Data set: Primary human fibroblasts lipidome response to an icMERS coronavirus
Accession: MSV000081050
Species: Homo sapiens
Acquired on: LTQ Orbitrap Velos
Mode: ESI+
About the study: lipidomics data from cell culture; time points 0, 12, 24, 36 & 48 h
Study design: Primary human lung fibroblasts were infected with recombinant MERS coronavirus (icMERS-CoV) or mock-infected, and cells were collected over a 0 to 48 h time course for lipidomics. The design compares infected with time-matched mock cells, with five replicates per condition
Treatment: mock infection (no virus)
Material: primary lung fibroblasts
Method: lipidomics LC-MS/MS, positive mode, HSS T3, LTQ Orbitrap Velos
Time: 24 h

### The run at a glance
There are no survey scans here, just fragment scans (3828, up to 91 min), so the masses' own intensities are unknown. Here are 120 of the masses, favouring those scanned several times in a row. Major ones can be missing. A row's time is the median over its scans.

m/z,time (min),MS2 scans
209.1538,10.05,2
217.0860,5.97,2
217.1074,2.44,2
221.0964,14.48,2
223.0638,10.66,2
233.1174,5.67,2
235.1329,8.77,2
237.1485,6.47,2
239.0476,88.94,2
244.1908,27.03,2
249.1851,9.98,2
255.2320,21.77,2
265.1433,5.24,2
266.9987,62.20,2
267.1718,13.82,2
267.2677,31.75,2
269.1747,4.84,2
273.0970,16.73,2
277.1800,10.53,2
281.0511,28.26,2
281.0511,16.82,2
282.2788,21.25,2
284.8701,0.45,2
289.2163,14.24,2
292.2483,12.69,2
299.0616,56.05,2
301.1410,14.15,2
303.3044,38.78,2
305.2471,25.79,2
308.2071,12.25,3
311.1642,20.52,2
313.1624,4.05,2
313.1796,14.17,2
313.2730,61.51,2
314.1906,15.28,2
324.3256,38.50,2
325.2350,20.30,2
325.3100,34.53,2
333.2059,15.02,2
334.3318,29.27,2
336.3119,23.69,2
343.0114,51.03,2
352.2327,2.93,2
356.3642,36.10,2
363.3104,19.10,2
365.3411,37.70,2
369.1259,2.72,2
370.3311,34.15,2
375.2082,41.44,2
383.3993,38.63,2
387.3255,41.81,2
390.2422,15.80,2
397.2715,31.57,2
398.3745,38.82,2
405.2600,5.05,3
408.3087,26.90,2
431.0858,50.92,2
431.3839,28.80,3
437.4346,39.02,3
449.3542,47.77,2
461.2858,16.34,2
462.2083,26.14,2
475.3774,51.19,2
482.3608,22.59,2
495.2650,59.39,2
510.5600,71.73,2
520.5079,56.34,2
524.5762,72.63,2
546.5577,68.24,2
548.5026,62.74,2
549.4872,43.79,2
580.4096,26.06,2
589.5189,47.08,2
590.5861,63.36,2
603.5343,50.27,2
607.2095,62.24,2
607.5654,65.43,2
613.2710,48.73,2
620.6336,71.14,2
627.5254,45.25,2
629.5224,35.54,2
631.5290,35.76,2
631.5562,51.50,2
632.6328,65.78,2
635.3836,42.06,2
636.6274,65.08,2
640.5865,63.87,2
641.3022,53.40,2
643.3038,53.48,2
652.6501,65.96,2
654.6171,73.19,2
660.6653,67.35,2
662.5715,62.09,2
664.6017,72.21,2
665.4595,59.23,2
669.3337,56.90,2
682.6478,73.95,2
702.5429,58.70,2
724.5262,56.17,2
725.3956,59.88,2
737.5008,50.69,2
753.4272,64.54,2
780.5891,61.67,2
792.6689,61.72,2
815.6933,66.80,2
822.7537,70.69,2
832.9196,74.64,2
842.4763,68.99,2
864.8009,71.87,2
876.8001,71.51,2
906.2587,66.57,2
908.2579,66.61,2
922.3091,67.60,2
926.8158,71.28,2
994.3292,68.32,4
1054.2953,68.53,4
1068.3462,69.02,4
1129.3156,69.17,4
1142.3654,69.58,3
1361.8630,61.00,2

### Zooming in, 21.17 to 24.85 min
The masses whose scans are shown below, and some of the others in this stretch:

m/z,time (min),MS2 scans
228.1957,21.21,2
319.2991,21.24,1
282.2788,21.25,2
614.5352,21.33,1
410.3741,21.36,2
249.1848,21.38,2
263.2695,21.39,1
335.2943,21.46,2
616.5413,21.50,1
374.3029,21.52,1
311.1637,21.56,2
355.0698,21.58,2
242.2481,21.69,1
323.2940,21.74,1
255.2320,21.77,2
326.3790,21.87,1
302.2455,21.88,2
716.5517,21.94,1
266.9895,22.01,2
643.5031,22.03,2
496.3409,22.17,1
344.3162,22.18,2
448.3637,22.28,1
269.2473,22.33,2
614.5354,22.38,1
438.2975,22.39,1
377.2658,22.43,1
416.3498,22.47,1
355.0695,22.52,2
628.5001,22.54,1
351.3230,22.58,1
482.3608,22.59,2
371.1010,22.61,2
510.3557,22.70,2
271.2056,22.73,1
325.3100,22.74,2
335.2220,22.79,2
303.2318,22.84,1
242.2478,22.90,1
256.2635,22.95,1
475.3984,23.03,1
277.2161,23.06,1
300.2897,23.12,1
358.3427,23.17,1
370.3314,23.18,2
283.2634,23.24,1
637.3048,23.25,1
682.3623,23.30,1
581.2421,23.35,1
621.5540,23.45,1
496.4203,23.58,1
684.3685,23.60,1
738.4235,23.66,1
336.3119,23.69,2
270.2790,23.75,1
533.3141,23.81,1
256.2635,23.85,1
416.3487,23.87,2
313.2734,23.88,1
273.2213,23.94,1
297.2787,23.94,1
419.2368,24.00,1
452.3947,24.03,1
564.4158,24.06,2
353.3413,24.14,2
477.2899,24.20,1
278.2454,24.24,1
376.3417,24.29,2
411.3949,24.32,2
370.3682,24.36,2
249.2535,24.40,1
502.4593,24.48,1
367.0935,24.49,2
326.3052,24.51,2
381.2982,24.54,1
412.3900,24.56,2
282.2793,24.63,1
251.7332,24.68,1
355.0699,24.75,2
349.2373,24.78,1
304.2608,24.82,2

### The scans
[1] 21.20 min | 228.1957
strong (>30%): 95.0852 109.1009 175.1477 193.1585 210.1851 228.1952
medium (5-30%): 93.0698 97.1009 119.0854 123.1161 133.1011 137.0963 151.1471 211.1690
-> Composition C13H26NO2+; not identified further. (p = 1.00).
Peaks:
- 93.0698: C7H9+
- 95.0852: C7H11+
- 97.1009: C7H13+
- 109.1009: C8H13+
- 119.0854: C9H11+
- 123.1161: C9H15+
- 133.1011: C10H13+
- 151.1471: C11H19+ loss of C2H7NO2
- 175.1477: C13H19+ loss of 2 H2O + NH3
- 193.1585: C13H21O+ loss of H2O + NH3
- 210.1851: C13H24NO+ loss of H2O
- 211.1690: C13H23O2+ loss of NH3
- 228.1952: precursor

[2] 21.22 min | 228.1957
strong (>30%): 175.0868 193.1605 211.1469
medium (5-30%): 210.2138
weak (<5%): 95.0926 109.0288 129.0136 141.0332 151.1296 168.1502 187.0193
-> Ion formula probably C13H26NO2+. Much of the strong signal is not assigned to this ion.

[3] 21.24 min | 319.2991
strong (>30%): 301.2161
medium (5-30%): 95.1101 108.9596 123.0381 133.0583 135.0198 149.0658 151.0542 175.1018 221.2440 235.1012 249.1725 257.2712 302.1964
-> Composition C22H39O+; not identified further. A better scan would help confirm this. Much of the strong signal is not assigned to this ion.

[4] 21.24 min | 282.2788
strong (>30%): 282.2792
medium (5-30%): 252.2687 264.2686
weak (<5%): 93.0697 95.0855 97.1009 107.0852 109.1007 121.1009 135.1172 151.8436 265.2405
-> SPB 18:1;O2, C18H37NO2, [M+H-H2O]+ (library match).
Peaks:
- 93.0697: C7H9+
- 95.0855: C7H11+
- 97.1009: C7H13+
- 107.0852: C8H11+
- 109.1007: C8H13+
- 121.1009: C9H13+
- 135.1172: C10H15+
- 252.2687: C17H34N+ loss of CH2O
- 264.2686: C18H34N+ loss of H2O
- 282.2792: precursor

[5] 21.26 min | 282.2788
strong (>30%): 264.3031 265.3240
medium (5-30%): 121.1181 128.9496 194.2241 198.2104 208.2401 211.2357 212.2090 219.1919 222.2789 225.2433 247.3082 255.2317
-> Ion formula probably C18H36NO+. Much of the strong signal is not assigned to this ion.

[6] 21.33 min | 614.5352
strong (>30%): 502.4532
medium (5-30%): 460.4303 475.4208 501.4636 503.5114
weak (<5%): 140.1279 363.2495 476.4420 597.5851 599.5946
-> Ion formula probably C36H72NO6+. A better scan would help confirm this. Much of the strong signal is not assigned to this ion.

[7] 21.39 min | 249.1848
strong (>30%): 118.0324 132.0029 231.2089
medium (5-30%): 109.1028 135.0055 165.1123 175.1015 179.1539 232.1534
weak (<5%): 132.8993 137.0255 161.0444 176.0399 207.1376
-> Composition C16H25O2+; not identified further. A better scan would help confirm this. Much of the strong signal is not assigned to this ion.

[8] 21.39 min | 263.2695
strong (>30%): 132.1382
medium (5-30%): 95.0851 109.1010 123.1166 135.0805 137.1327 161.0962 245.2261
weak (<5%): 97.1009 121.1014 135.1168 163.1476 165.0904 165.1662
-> Ion formula probably C14H35N2O2+. A better scan would help confirm this. (p = 0.72).
Peaks:
- 95.0851: C7H11+
- 109.1010: C8H13+
- 123.1166: C9H15+
- 132.1382: C7H18NO+
- 137.1327: C10H17+

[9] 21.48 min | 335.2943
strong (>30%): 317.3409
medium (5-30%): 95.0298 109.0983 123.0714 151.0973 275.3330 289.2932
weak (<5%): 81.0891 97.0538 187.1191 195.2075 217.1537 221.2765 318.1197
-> Composition C22H39O2+; not identified further. A better scan would help confirm this. Much of the strong signal is not assigned to this ion.

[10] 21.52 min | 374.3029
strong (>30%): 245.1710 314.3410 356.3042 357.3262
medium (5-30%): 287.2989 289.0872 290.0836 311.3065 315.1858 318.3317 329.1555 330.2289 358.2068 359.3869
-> Ion formula probably C22H41NNaO2+. Another ion of the same compound would help confirm this.

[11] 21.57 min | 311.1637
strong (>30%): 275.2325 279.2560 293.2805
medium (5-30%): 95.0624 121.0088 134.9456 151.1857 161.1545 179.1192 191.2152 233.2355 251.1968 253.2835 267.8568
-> Composition C20H23O3+; not identified further. A better scan would help confirm this. Much of the strong signal is not assigned to this ion.

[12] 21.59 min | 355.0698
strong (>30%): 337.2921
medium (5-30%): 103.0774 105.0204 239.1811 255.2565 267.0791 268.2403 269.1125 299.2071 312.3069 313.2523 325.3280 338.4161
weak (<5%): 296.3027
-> Reads as siloxane background ion. A better scan would help confirm this. (p = 0.93)

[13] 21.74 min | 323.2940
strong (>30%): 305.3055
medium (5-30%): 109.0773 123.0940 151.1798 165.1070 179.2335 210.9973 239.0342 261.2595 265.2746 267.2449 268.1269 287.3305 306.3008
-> Composition C21H39O2+; not identified further. A better scan would help confirm this. Much of the strong signal is not assigned to this ion.

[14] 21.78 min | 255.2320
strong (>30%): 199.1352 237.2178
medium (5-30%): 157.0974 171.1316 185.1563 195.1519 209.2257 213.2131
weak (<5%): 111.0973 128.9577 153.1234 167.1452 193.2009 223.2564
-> Ion formula probably C16H31O2+.

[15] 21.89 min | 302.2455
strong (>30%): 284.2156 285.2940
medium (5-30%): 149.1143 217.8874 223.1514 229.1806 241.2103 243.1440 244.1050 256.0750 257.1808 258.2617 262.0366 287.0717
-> Ion formula probably C18H33NNaO+. Another ion of the same compound would help confirm this. Much of the strong signal is not assigned to this ion.

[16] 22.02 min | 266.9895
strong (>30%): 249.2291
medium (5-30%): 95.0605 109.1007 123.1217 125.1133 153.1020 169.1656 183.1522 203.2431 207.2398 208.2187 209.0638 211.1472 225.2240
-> Reads as inorganic or metal-containing ion. A better scan would help confirm this. (p = 0.78)

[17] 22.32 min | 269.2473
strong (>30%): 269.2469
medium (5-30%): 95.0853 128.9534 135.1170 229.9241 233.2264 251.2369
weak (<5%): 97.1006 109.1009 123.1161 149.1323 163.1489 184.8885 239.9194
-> Likely formula C17H32O2 ([M+H]+, ion C17H33O2+). (p = 0.73).
Peaks:
- 95.0853: C7H11+
- 97.1006: C7H13+
- 109.1009: C8H13+
- 123.1161: C9H15+
- 135.1170: C10H15+
- 233.2264: C17H29+ loss of 2 H2O
- 251.2369: C17H31O+ loss of H2O
- 269.2469: precursor

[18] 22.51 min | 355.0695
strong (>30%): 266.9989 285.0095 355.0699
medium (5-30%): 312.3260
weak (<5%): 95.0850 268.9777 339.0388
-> Reads as siloxane background ion. (p = 0.95)

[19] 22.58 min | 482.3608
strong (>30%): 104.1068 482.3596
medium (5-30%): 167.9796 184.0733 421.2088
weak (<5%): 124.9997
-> Probably LPC O-16:0, C24H52NO6P, as [M+H]+. (p = 0.77).
Peaks:
- 104.1068: C5H14NO+
- 184.0733: C5H15NO4P+
- 482.3596: precursor

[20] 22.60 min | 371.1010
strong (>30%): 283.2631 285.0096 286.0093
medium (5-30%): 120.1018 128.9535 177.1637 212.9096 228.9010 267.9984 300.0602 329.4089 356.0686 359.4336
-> Reads as siloxane background ion. A better scan would help confirm this. (p = 0.93)

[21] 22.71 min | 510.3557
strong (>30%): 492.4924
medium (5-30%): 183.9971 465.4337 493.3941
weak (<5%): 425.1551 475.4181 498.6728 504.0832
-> Ion formula probably C25H53NO7P+. Much of the strong signal is not assigned to this ion.

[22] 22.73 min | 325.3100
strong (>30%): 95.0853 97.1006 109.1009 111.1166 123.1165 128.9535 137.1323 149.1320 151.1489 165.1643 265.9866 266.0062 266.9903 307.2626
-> Ion formula probably C21H41O2+. A better scan would help confirm this.

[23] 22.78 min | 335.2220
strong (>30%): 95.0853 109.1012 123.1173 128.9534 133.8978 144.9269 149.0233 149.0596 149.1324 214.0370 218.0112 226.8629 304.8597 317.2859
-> Ion formula probably C20H31O4+. The call may need more than this one scan.

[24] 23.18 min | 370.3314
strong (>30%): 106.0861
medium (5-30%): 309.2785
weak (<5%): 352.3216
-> Probably FA 18:1 amide of diethanolamine, C22H43NO3, as [M+H]+. (p = 0.73).
Peaks:
- 106.0861: C4H12NO2+
- 309.2785: C20H37O2+ loss of C2H7NO
- 352.3216: C22H42NO2+ loss of H2O

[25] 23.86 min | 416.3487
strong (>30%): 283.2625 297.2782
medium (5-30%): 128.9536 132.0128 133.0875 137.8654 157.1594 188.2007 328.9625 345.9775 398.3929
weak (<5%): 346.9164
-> Tentative formulas, best first: C22H46N3O4+ 0.10. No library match.

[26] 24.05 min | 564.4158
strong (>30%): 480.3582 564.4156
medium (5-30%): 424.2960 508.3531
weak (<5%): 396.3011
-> Ion formula probably C35H54N3O3+. (p = 0.52).
Peaks:
- 424.2960: C26H38N3O2+
- 480.3582: C30H46N3O2+ loss of C5H8O
- 508.3531: C31H46N3O3+ loss of C4H8
- 564.4156: precursor

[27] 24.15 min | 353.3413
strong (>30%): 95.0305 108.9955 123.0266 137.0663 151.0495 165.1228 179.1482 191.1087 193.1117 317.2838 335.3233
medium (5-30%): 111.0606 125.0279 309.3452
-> Composition C23H45O2+; not identified further. A better scan would help confirm this. Much of the strong signal is not assigned to this ion.

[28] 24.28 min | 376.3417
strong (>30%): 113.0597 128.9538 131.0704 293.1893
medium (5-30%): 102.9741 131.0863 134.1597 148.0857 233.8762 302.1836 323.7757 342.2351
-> Small ions: 131.0704 C6H11O3+, 113.0597 C6H9O2+. No confident formula. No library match.

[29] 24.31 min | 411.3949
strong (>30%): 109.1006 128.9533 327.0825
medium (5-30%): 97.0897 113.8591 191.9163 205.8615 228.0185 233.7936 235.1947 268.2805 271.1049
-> Ion formula probably C25H51N2O2+. A better scan would help confirm this.

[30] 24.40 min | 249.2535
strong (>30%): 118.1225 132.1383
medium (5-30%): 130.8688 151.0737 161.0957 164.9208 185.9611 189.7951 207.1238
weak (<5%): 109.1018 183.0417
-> Small ions: 132.1383 C7H18NO+, 118.1225 C6H16NO+. No confident formula. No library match.

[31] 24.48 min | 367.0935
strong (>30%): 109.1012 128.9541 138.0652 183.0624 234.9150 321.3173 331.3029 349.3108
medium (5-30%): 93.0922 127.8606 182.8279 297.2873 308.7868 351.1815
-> Small ions: 138.0652 C6H8N3O+, 109.1012 C8H13+. No confident formula. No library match.

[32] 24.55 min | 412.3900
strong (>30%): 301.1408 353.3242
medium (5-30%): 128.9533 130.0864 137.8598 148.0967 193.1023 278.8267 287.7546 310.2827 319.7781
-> Ion formula probably C24H50N3O2+. A better scan would help confirm this. Much of the strong signal is not assigned to this ion.

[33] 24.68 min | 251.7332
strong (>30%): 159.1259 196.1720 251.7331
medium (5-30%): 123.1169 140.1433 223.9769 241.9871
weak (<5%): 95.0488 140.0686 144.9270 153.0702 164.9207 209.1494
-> No confident formula. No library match.

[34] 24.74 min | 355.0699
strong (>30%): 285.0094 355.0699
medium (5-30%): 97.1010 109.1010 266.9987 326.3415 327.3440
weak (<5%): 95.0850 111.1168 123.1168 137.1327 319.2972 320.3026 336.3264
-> Reads as siloxane background ion. (p = 0.95)

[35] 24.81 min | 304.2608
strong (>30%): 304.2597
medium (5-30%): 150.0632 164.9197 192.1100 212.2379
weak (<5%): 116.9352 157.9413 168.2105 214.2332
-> Composition C18H35NNaO+; not identified further. Another ion of the same compound would help confirm this.

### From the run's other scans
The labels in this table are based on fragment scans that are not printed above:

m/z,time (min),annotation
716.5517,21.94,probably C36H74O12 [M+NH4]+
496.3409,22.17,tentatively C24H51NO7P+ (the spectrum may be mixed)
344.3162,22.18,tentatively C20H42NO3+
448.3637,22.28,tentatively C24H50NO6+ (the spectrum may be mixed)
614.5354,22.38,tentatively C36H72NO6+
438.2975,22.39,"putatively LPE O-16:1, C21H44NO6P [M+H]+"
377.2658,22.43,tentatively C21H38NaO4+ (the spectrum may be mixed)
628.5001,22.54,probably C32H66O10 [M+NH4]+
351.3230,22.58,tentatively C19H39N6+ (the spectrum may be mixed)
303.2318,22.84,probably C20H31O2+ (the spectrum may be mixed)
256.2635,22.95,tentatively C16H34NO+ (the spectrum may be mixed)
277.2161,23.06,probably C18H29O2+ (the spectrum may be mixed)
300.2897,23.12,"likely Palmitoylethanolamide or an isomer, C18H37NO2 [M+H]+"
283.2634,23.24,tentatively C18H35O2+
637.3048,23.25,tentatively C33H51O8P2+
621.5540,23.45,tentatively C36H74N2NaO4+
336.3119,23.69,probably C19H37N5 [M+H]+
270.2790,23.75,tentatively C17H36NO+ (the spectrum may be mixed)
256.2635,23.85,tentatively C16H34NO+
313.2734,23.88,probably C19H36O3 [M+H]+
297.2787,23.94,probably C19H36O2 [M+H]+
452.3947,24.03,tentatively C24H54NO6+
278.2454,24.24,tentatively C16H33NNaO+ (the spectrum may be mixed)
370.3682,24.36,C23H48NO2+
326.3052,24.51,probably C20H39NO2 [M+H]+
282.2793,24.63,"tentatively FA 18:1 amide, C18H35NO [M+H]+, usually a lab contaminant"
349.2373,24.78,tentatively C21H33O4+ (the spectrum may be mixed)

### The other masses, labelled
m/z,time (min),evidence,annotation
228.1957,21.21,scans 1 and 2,C13H26NO2+
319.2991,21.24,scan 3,probably C22H39O+ (the spectrum may be mixed)
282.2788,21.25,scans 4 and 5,"putatively SPB 18:1;O2, C18H37NO2 [M+H-H2O]+"
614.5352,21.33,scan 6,tentatively C36H72NO6+ (the spectrum may be mixed)
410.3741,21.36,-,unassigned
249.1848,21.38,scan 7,probably C16H25O2+ (the spectrum may be mixed)
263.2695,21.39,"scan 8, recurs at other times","tentatively C14H35N2O2+ (perhaps background, or a peak's tail)"
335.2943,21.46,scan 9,probably C22H39O2+ (the spectrum may be mixed)
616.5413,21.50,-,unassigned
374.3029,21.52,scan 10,tentatively C22H41NNaO2+
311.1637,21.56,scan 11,probably C20H23O3+ (the spectrum may be mixed)
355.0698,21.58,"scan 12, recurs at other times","probably a siloxane background ion (perhaps background, or a peak's tail)"
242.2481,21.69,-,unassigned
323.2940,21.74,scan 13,probably C21H39O2+ (the spectrum may be mixed)
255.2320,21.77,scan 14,tentatively C16H31O2+
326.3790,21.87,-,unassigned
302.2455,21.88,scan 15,tentatively C18H33NNaO+ (the spectrum may be mixed)
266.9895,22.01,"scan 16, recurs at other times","probably an inorganic or metal-containing ion (perhaps background, or a peak's tail)"
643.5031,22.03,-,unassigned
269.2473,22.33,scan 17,probably C17H32O2 [M+H]+
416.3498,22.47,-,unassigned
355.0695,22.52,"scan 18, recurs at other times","probably a siloxane background ion (perhaps background, or a peak's tail)"
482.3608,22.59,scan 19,"likely LPC O-16:0, C24H52NO6P [M+H]+"
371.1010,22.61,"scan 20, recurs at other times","probably a siloxane background ion (perhaps background, or a peak's tail)"
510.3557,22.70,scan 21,tentatively C25H53NO7P+ (the spectrum may be mixed)
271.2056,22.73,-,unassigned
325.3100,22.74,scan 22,tentatively C21H41O2+
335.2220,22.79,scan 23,tentatively C20H31O4+
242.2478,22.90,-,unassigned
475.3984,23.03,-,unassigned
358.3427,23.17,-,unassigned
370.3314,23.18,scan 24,"likely FA 18:1 amide of diethanolamine, C22H43NO3 [M+H]+, usually a lab contaminant"
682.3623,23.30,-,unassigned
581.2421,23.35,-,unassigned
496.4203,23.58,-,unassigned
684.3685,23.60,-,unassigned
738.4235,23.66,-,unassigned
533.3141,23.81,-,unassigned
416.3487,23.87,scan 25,unassigned
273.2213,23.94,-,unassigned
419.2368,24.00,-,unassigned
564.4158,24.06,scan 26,tentatively C35H54N3O3+
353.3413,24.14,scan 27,probably C23H45O2+ (the spectrum may be mixed)
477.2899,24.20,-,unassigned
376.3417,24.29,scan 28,unassigned
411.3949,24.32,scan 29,tentatively C25H51N2O2+
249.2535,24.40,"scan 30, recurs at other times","unassigned (perhaps background, or a peak's tail)"
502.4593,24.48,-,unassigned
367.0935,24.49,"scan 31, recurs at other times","unassigned (perhaps background, or a peak's tail)"
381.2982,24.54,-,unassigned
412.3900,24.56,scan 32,tentatively C24H50N3O2+ (the spectrum may be mixed)
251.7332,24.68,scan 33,unassigned
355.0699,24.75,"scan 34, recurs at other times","probably a siloxane background ion (perhaps background, or a peak's tail)"
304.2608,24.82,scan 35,probably C18H35NNaO+